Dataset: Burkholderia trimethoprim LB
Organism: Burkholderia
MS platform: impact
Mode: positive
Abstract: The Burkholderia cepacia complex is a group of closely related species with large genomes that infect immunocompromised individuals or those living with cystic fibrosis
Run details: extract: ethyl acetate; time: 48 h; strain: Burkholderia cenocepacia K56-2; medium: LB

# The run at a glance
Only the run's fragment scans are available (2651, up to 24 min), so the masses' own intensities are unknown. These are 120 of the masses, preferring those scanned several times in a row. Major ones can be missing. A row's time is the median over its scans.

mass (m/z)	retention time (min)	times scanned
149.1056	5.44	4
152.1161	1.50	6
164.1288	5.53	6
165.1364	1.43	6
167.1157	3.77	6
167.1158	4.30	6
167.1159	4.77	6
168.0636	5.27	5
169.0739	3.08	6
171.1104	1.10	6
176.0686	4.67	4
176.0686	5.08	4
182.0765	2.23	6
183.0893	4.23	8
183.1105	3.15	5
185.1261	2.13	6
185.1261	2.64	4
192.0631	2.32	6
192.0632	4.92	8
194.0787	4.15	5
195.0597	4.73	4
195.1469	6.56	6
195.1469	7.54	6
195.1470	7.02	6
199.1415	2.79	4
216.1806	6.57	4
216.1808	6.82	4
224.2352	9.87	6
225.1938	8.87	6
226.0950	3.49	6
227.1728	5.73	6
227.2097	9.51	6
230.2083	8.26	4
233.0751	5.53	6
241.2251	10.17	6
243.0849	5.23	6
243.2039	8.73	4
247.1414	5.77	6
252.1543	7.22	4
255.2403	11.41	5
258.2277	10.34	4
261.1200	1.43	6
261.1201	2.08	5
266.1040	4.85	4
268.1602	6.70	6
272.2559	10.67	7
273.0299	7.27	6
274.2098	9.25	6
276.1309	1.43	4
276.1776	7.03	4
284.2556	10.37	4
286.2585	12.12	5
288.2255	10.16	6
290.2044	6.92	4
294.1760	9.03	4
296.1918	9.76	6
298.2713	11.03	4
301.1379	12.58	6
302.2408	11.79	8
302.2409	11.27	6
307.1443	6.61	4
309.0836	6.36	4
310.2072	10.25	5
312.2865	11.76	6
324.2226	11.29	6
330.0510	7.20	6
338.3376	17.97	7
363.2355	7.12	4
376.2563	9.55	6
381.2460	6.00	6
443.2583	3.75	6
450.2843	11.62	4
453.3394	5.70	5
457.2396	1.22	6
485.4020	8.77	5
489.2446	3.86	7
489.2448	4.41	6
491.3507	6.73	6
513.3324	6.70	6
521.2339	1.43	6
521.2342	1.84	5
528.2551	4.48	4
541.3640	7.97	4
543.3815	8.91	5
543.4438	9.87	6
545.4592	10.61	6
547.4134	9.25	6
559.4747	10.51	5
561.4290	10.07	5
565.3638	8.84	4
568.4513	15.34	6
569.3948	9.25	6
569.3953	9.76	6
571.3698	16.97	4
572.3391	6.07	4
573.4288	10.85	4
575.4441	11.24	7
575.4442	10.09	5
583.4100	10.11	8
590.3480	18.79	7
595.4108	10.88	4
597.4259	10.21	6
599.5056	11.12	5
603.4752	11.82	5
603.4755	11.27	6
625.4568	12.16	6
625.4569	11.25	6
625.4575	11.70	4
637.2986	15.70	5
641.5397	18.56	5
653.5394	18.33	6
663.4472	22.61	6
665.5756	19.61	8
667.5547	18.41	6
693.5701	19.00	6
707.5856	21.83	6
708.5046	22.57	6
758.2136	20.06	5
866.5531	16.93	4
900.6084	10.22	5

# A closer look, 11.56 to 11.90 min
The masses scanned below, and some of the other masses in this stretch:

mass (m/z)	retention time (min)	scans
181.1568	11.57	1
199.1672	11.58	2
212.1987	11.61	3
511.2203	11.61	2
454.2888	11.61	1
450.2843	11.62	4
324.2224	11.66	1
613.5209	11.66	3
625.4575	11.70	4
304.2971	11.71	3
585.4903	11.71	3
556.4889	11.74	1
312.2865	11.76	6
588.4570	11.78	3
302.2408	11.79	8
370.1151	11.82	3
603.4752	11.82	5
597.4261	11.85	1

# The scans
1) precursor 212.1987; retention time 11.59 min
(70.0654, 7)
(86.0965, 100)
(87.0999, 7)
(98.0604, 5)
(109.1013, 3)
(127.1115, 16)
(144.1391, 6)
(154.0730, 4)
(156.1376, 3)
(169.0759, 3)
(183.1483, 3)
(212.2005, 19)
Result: Composition C13H26NO+; not identified further. (p = 1.00).
Peak formulas, by exact mass: 70.0654 = C4H8N+; 86.0965 = C5H12N+; 98.0604 = C5H8NO+; 127.1115 = C8H15O+ (C5H11N lost); 144.1391 = C8H18NO+ (C5H8 lost); 212.2005 = precursor
Ranked candidates for C13H27NO2 [M+H-H2O]+: 0.07 N-(4-hydroxypentyl)octanamide, CCCCCCCC(=O)NCCCC(C)O; 0.03 N-(2-hydroxy-2-methylbutyl)octanamide, CCCCCCCC(=O)NCC(C)(O)CC; 0.90 none of these

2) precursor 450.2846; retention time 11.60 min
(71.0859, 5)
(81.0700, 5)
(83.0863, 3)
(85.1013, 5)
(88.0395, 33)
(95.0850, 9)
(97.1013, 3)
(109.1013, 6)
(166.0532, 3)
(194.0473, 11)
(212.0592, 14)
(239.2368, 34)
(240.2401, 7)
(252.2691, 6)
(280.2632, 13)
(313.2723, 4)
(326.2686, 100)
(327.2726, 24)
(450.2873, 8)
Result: Ion formula probably C22H44NO6S+. (p = 0.62).
Peak formulas, by exact mass: 71.0859 = C5H11+; 81.0700 = C6H9+; 85.1013 = C6H13+; 88.0395 = C3H6NO2+; 95.0850 = C7H11+; 109.1013 = C8H13+; 194.0473 = C6H12NO4S+; 212.0592 = C6H14NO5S+; 239.2368 = C16H31O+; 252.2691 = C17H34N+; 280.2632 = C18H34NO+; 326.2686 = C19H36NO3+; 450.2873 = precursor

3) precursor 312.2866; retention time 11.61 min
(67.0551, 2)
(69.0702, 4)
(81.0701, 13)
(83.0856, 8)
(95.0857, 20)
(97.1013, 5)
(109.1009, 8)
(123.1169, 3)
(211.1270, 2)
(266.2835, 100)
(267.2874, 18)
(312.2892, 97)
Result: Likely formula C19H37NO2 ([M+H]+, ion C19H38NO2+). (p = 0.96).
Peak formulas, by exact mass: 81.0701 = C6H9+; 83.0856 = C6H11+; 95.0857 = C7H11+; 97.1013 = C7H13+; 109.1009 = C8H13+; 266.2835 = C18H36N+ (CH2O2 lost); 312.2892 = precursor

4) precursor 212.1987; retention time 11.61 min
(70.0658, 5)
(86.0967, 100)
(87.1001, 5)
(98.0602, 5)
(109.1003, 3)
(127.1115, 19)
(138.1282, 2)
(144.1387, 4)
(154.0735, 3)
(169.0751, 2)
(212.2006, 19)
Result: Composition C13H26NO+; not identified further. (p = 1.00).
Peak formulas, by exact mass: 70.0658 = C4H8N+; 86.0967 = C5H12N+; 98.0602 = C5H8NO+; 127.1115 = C8H15O+ (C5H11N lost); 212.2006 = precursor
Ranked candidates for C13H27NO2 [M+H-H2O]+: 0.07 N-(4-hydroxypentyl)octanamide, CCCCCCCC(=O)NCCCC(C)O; 0.03 N-(2-hydroxy-2-methylbutyl)octanamide, CCCCCCCC(=O)NCC(C)(O)CC; 0.90 none of these

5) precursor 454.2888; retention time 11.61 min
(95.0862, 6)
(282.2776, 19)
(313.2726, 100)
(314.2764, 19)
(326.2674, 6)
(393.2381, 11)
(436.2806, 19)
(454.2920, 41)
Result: [M+H]+ of LPE 16:0, C21H44NO7P; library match, given at the level the spectrum supports.
Peak formulas, by exact mass: 282.2776 = C18H36NO+; 313.2726 = C19H37O3+; 393.2381 = C19H38O6P+ (C2H7NO lost); 436.2806 = C21H43NO6P+ (H2O lost); 454.2920 = precursor

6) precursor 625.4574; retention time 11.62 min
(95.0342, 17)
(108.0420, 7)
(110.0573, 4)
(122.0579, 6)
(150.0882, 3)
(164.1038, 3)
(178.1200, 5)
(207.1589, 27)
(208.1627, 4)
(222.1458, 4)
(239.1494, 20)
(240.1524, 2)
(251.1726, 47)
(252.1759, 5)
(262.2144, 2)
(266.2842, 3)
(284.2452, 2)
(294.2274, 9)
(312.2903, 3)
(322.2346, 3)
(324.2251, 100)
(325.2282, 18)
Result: Ion formula probably C30H62N6NaO6+. (p = 0.80).
Peak formulas, by exact mass: 108.0420 = C4H7NNaO+; 122.0579 = C5H9NNaO+

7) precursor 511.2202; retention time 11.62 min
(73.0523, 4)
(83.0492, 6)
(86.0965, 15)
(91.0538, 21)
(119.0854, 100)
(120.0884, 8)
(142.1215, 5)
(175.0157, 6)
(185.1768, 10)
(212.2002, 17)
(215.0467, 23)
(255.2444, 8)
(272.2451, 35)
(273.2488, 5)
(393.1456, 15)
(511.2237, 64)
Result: Low-mass fragments fit 119.0854 C9H11+, 86.0965 C5H12N+.

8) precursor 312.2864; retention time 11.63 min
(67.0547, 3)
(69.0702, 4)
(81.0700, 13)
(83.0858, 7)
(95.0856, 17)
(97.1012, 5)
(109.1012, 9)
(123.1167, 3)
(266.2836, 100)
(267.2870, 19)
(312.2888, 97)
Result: Likely formula C19H37NO2 ([M+H]+, ion C19H38NO2+). (p = 0.96).
Peak formulas, by exact mass: 81.0700 = C6H9+; 83.0858 = C6H11+; 95.0856 = C7H11+; 97.1012 = C7H13+; 109.1012 = C8H13+; 266.2836 = C18H36N+ (CH2O2 lost); 312.2888 = precursor

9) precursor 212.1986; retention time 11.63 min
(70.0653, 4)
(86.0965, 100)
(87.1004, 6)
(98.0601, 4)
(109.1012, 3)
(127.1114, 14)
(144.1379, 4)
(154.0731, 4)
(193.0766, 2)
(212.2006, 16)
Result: Composition C13H26NO+; not identified further. (p = 1.00).
Peak formulas, by exact mass: 86.0965 = C5H12N+; 98.0601 = C5H8NO+; 127.1114 = C8H15O+ (C5H11N lost); 212.2006 = precursor
Ranked candidates for C13H27NO2 [M+H-H2O]+: 0.07 N-(4-hydroxypentyl)octanamide, CCCCCCCC(=O)NCCCC(C)O; 0.03 N-(2-hydroxy-2-methylbutyl)octanamide, CCCCCCCC(=O)NCC(C)(O)CC; 0.90 none of these

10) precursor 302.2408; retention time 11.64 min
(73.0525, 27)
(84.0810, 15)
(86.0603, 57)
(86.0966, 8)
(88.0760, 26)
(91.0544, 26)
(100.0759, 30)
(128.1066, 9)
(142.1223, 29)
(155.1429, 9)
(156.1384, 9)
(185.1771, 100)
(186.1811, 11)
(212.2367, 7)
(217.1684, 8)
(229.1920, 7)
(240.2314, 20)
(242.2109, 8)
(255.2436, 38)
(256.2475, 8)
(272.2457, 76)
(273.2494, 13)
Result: Likely formula C15H31N3O3 ([M+H]+, ion C15H32N3O3+). (p = 0.88).
Peak formulas, by exact mass: 84.0810 = C5H10N+; 86.0603 = C4H8NO+; 86.0966 = C5H12N+; 88.0760 = C4H10NO+; 91.0544 = C7H7+; 100.0759 = C5H10NO+; 128.1066 = C7H14NO+; 142.1223 = C8H16NO+; 155.1429 = C10H19O+; 156.1384 = C9H18NO+; 212.2367 = C14H30N+ (CH2N2O3 lost); 217.1684 = C14H21N2+; 229.1920 = C12H25N2O2+ (C3H7NO lost); 242.2109 = C14H28NO2+ (CH4N2O lost)
Ranked candidates for C15H31N3O3 [M+H]+: 0.18 CCCCCCCCCC(=O)NCC(C(C)C)[N+]([O-])=NO (in silico); 0.82 none of these

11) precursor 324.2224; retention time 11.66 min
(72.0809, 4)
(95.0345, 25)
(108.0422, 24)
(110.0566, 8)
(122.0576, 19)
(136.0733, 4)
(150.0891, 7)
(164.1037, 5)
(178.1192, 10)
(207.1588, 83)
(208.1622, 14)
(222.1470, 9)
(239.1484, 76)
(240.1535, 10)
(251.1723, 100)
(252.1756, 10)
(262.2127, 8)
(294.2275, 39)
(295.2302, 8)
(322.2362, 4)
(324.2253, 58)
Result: Likely formula C15H31N3O3 ([M+Na]+, ion C15H31N3NaO3+). Another ion of the same compound would help confirm this. (p = 0.75).
Peak formulas, by exact mass: 108.0422 = C4H7NNaO+; 122.0576 = C5H9NNaO+; 136.0733 = C6H11NNaO+; 150.0891 = C7H13NNaO+; 251.1723 = C12H24N2NaO2+ (C3H7NO lost); 324.2253 = precursor

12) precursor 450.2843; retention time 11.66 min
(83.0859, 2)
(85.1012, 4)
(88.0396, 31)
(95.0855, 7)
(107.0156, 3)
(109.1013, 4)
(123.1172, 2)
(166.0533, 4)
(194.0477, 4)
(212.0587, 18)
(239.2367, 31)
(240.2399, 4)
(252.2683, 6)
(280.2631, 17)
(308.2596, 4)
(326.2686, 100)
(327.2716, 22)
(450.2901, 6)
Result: Ion formula probably C22H44NO6S+. (p = 0.72).
Peak formulas, by exact mass: 85.1012 = C6H13+; 88.0396 = C3H6NO2+; 95.0855 = C7H11+; 166.0533 = C5H12NO3S+; 194.0477 = C6H12NO4S+; 212.0587 = C6H14NO5S+; 239.2367 = C16H31O+; 252.2683 = C17H34N+; 280.2631 = C18H34NO+; 308.2596 = C19H34NO2+; 326.2686 = C19H36NO3+; 450.2901 = precursor

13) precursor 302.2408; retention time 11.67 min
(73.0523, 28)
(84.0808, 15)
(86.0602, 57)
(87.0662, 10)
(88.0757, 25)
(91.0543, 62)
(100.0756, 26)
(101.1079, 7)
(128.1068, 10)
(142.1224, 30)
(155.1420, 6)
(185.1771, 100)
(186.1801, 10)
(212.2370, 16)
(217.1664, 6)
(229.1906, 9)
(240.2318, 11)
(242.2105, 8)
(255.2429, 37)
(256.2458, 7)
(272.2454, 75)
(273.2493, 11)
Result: Likely formula C15H31N3O3 ([M+H]+, ion C15H32N3O3+). (p = 0.87).
Peak formulas, by exact mass: 84.0808 = C5H10N+; 86.0602 = C4H8NO+; 88.0757 = C4H10NO+; 91.0543 = C7H7+; 100.0756 = C5H10NO+; 101.1079 = C5H13N2+; 128.1068 = C7H14NO+; 142.1224 = C8H16NO+; 155.1420 = C10H19O+; 212.2370 = C14H30N+ (CH2N2O3 lost); 229.1906 = C12H25N2O2+ (C3H7NO lost); 242.2105 = C14H28NO2+ (CH4N2O lost)
Ranked candidates for C15H31N3O3 [M+H]+: 0.18 CCCCCCCCCC(=O)NCC(C(C)C)[N+]([O-])=NO (in silico); 0.82 none of these

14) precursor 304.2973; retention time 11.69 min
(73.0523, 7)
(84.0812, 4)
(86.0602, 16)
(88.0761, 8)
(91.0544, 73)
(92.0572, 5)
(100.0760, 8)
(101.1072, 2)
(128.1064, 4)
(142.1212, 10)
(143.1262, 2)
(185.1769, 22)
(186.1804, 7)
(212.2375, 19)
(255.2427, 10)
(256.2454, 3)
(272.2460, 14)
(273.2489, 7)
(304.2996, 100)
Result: Likely Benzododecinium, CCCCCCCCCCCC[N+](C)(C)Cc1ccccc1 or a close isomer (C21H38N, [M]+).

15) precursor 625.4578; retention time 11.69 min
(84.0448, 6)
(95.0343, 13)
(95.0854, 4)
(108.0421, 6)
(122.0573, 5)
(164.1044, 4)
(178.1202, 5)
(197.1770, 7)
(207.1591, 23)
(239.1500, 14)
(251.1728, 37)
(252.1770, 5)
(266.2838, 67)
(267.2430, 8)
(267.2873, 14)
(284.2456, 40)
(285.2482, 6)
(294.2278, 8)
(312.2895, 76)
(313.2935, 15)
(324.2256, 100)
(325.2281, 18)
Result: Elutes with scan 11, and the two masses fit one molecule, C15H31N3O3, as [M+Na]+ there and [2M+Na]+ here. The ion is then C30H62N6NaO6+.
Peak formulas, by exact mass: 84.0448 = C4H6NO+; 108.0421 = C4H7NNaO+; 164.1044 = C8H15NNaO+; 178.1202 = C9H17NNaO+; 197.1770 = C10H21N4+; 266.2838 = C18H36N+; 267.2430 = C16H31N2O+; 312.2895 = C19H38NO2+

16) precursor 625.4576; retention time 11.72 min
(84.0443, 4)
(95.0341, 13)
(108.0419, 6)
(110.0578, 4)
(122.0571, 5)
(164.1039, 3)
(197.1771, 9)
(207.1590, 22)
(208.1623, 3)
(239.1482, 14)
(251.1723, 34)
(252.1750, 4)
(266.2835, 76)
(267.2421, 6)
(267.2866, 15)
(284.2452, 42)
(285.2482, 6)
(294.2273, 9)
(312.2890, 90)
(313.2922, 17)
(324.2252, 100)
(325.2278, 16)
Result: Comes out with scan 11, and the two masses fit one molecule, C15H31N3O3, as [M+Na]+ there and [2M+Na]+ here. So this ion is probably C30H62N6NaO6+.
Peak formulas, by exact mass: 108.0419 = C4H7NNaO+; 266.2835 = C18H36N+; 284.2452 = C14H30N5O+; 312.2890 = C19H38NO2+

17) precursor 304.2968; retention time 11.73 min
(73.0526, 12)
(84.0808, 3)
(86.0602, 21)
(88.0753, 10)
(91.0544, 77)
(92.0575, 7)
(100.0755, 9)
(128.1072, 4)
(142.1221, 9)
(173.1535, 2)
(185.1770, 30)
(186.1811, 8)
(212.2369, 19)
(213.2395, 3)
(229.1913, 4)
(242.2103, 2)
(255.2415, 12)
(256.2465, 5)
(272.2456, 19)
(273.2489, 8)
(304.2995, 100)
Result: Likely Benzododecinium, CCCCCCCCCCCC[N+](C)(C)Cc1ccccc1 or a close isomer (C21H38N, [M]+).

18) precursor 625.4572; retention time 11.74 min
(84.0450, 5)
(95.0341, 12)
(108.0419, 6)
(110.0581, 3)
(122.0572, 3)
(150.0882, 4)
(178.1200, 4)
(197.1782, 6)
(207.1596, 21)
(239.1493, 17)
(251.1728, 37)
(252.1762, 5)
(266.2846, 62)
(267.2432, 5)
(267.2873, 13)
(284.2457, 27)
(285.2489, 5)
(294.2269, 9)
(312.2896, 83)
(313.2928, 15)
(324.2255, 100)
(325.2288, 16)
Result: Comes out with scan 11, and together they fit one molecule, C15H31N3O3, as [M+Na]+ there and [2M+Na]+ here. The ion is then C30H62N6NaO6+.
Peak formulas, by exact mass: 84.0450 = C4H6NO+; 108.0419 = C4H7NNaO+; 266.2846 = C18H36N+; 267.2432 = C16H31N2O+; 312.2896 = C19H38NO2+

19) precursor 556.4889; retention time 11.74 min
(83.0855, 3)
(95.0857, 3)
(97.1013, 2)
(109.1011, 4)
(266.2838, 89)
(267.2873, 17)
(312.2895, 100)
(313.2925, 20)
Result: Likely formula C33H65NO5 ([M+H]+, ion C33H66NO5+). (p = 0.72).
Peak formulas, by exact mass: 109.1011 = C8H13+; 266.2838 = C18H36N+; 312.2895 = C19H38NO2+

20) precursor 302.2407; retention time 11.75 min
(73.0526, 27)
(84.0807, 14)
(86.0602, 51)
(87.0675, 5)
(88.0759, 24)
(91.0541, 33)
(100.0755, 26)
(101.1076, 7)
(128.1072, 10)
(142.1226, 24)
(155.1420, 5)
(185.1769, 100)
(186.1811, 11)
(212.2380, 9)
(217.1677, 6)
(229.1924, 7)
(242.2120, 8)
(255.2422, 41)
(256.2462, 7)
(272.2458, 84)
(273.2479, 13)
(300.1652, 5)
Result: Likely formula C15H31N3O3 ([M+H]+, ion C15H32N3O3+). (p = 0.88).
Peak formulas, by exact mass: 84.0807 = C5H10N+; 86.0602 = C4H8NO+; 88.0759 = C4H10NO+; 91.0541 = C7H7+; 100.0755 = C5H10NO+; 101.1076 = C5H13N2+; 128.1072 = C7H14NO+; 142.1226 = C8H16NO+; 155.1420 = C10H19O+; 212.2380 = C14H30N+ (CH2N2O3 lost); 229.1924 = C12H25N2O2+ (C3H7NO lost); 242.2120 = C14H28NO2+ (CH4N2O lost)
Ranked candidates for C15H31N3O3 [M+H]+: 0.18 CCCCCCCCCC(=O)NCC(C(C)C)[N+]([O-])=NO (in silico); 0.82 none of these

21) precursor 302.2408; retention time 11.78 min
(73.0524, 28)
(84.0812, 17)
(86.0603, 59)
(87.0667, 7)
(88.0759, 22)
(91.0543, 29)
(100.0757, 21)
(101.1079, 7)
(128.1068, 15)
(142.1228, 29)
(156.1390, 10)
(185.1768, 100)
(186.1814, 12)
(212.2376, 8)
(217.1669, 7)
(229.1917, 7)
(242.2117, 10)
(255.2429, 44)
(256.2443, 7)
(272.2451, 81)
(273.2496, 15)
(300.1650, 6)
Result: Likely formula C15H31N3O3 ([M+H]+, ion C15H32N3O3+). (p = 0.88).
Peak formulas, by exact mass: 84.0812 = C5H10N+; 86.0603 = C4H8NO+; 88.0759 = C4H10NO+; 91.0543 = C7H7+; 100.0757 = C5H10NO+; 101.1079 = C5H13N2+; 128.1068 = C7H14NO+; 142.1228 = C8H16NO+; 156.1390 = C9H18NO+; 212.2376 = C14H30N+ (CH2N2O3 lost); 229.1917 = C12H25N2O2+ (C3H7NO lost); 242.2117 = C14H28NO2+ (CH4N2O lost)
Ranked candidates for C15H31N3O3 [M+H]+: 0.18 CCCCCCCCCC(=O)NCC(C(C)C)[N+]([O-])=NO (in silico); 0.82 none of these

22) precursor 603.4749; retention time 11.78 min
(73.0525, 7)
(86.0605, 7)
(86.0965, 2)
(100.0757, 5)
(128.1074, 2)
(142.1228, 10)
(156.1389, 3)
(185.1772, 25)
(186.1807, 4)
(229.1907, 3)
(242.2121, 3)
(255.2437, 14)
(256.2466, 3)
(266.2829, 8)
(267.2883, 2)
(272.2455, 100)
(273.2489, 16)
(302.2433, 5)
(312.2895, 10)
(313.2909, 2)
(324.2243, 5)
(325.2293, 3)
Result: Comes out with scan 10, and together they fit one molecule, C15H31N3O3, as [M+H]+ there and [2M+H]+ here. The ion is then C30H63N6O6+.
Peak formulas, by exact mass: 86.0605 = C4H8NO+; 100.0757 = C5H10NO+; 142.1228 = C8H16NO+; 255.2437 = C15H31N2O+; 266.2829 = C18H36N+; 272.2455 = C13H30N5O+; 302.2433 = C15H32N3O3+; 312.2895 = C19H38NO2+; 324.2243 = C12H30N5O5+
Ranked candidates for C15H31N3O3 [2M+H]+: 0.21 CCCCCCCCCC(=O)NCC(C(C)C)[N+]([O-])=NO (in silico); 0.79 none of these

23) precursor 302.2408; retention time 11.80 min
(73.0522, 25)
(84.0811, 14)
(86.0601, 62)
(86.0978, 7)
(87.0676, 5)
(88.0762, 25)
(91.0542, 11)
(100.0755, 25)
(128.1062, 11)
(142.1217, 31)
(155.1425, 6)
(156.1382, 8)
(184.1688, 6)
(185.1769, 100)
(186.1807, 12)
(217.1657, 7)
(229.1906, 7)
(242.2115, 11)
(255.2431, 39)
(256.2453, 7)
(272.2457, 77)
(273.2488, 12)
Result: Likely formula C15H31N3O3 ([M+H]+, ion C15H32N3O3+). (p = 0.88).
Peak formulas, by exact mass: 84.0811 = C5H10N+; 86.0601 = C4H8NO+; 86.0978 = C5H12N+; 88.0762 = C4H10NO+; 91.0542 = C7H7+; 100.0755 = C5H10NO+; 128.1062 = C7H14NO+; 142.1217 = C8H16NO+; 155.1425 = C10H19O+; 156.1382 = C9H18NO+; 184.1688 = C11H22NO+; 229.1906 = C12H25N2O2+ (C3H7NO lost); 242.2115 = C14H28NO2+ (CH4N2O lost)
Ranked candidates for C15H31N3O3 [M+H]+: 0.18 CCCCCCCCCC(=O)NCC(C(C)C)[N+]([O-])=NO (in silico); 0.82 none of these

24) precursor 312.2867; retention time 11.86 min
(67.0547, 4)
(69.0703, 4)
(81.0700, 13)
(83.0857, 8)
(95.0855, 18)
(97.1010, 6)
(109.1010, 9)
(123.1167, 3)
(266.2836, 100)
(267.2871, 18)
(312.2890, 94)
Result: Likely formula C19H37NO2 ([M+H]+, ion C19H38NO2+). (p = 0.96). Class: Carboxylic acids and derivatives.
Peak formulas, by exact mass: 81.0700 = C6H9+; 83.0857 = C6H11+; 95.0855 = C7H11+; 97.1010 = C7H13+; 109.1010 = C8H13+; 266.2836 = C18H36N+ (CH2O2 lost); 312.2890 = precursor

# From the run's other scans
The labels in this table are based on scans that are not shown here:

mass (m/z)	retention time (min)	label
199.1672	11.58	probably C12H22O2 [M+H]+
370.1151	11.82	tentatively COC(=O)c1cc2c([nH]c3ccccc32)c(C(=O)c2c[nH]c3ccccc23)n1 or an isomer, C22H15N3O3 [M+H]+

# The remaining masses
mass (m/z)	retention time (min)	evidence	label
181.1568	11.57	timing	probably [M+H-H2O]+ of the molecule that gives 199.1672 (C12H22O2)
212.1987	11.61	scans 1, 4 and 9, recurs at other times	C13H26NO+ (perhaps background, or a peak's tail)
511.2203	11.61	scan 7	not assigned
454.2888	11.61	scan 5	putatively LPE 16:0, C21H44NO7P [M+H]+
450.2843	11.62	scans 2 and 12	tentatively C22H44NO6S+
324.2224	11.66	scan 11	probably C15H31N3O3 [M+Na]+
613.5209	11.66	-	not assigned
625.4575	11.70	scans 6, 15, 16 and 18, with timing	probably [2M+Na]+ of the molecule that gives 324.2224 (C15H31N3O3)
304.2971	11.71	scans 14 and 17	likely Benzododecinium or an isomer, C21H38N [M]+, usually a lab contaminant
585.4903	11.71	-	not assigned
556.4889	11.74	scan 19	probably C33H65NO5 [M+H]+
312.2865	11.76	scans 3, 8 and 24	probably C19H37NO2 [M+H]+
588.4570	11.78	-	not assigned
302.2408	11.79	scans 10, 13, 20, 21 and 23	probably C15H31N3O3 [M+H]+
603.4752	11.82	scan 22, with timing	probably [2M+H]+ of the molecule that gives 302.2408 (C15H31N3O3)
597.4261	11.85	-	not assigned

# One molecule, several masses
- At 11.58 min, 2 masses probably come from one molecule, C12H22O2: 199.1672 [M+H]+ and 181.1568 [M+H-H2O]+.
- At 11.66 min, 2 masses probably come from one molecule, C15H31N3O3: 324.2224 [M+Na]+ and 625.4575 [2M+Na]+.
- At 11.79 min, 2 masses probably come from one molecule, C15H31N3O3: 302.2408 [M+H]+ and 603.4752 [2M+H]+.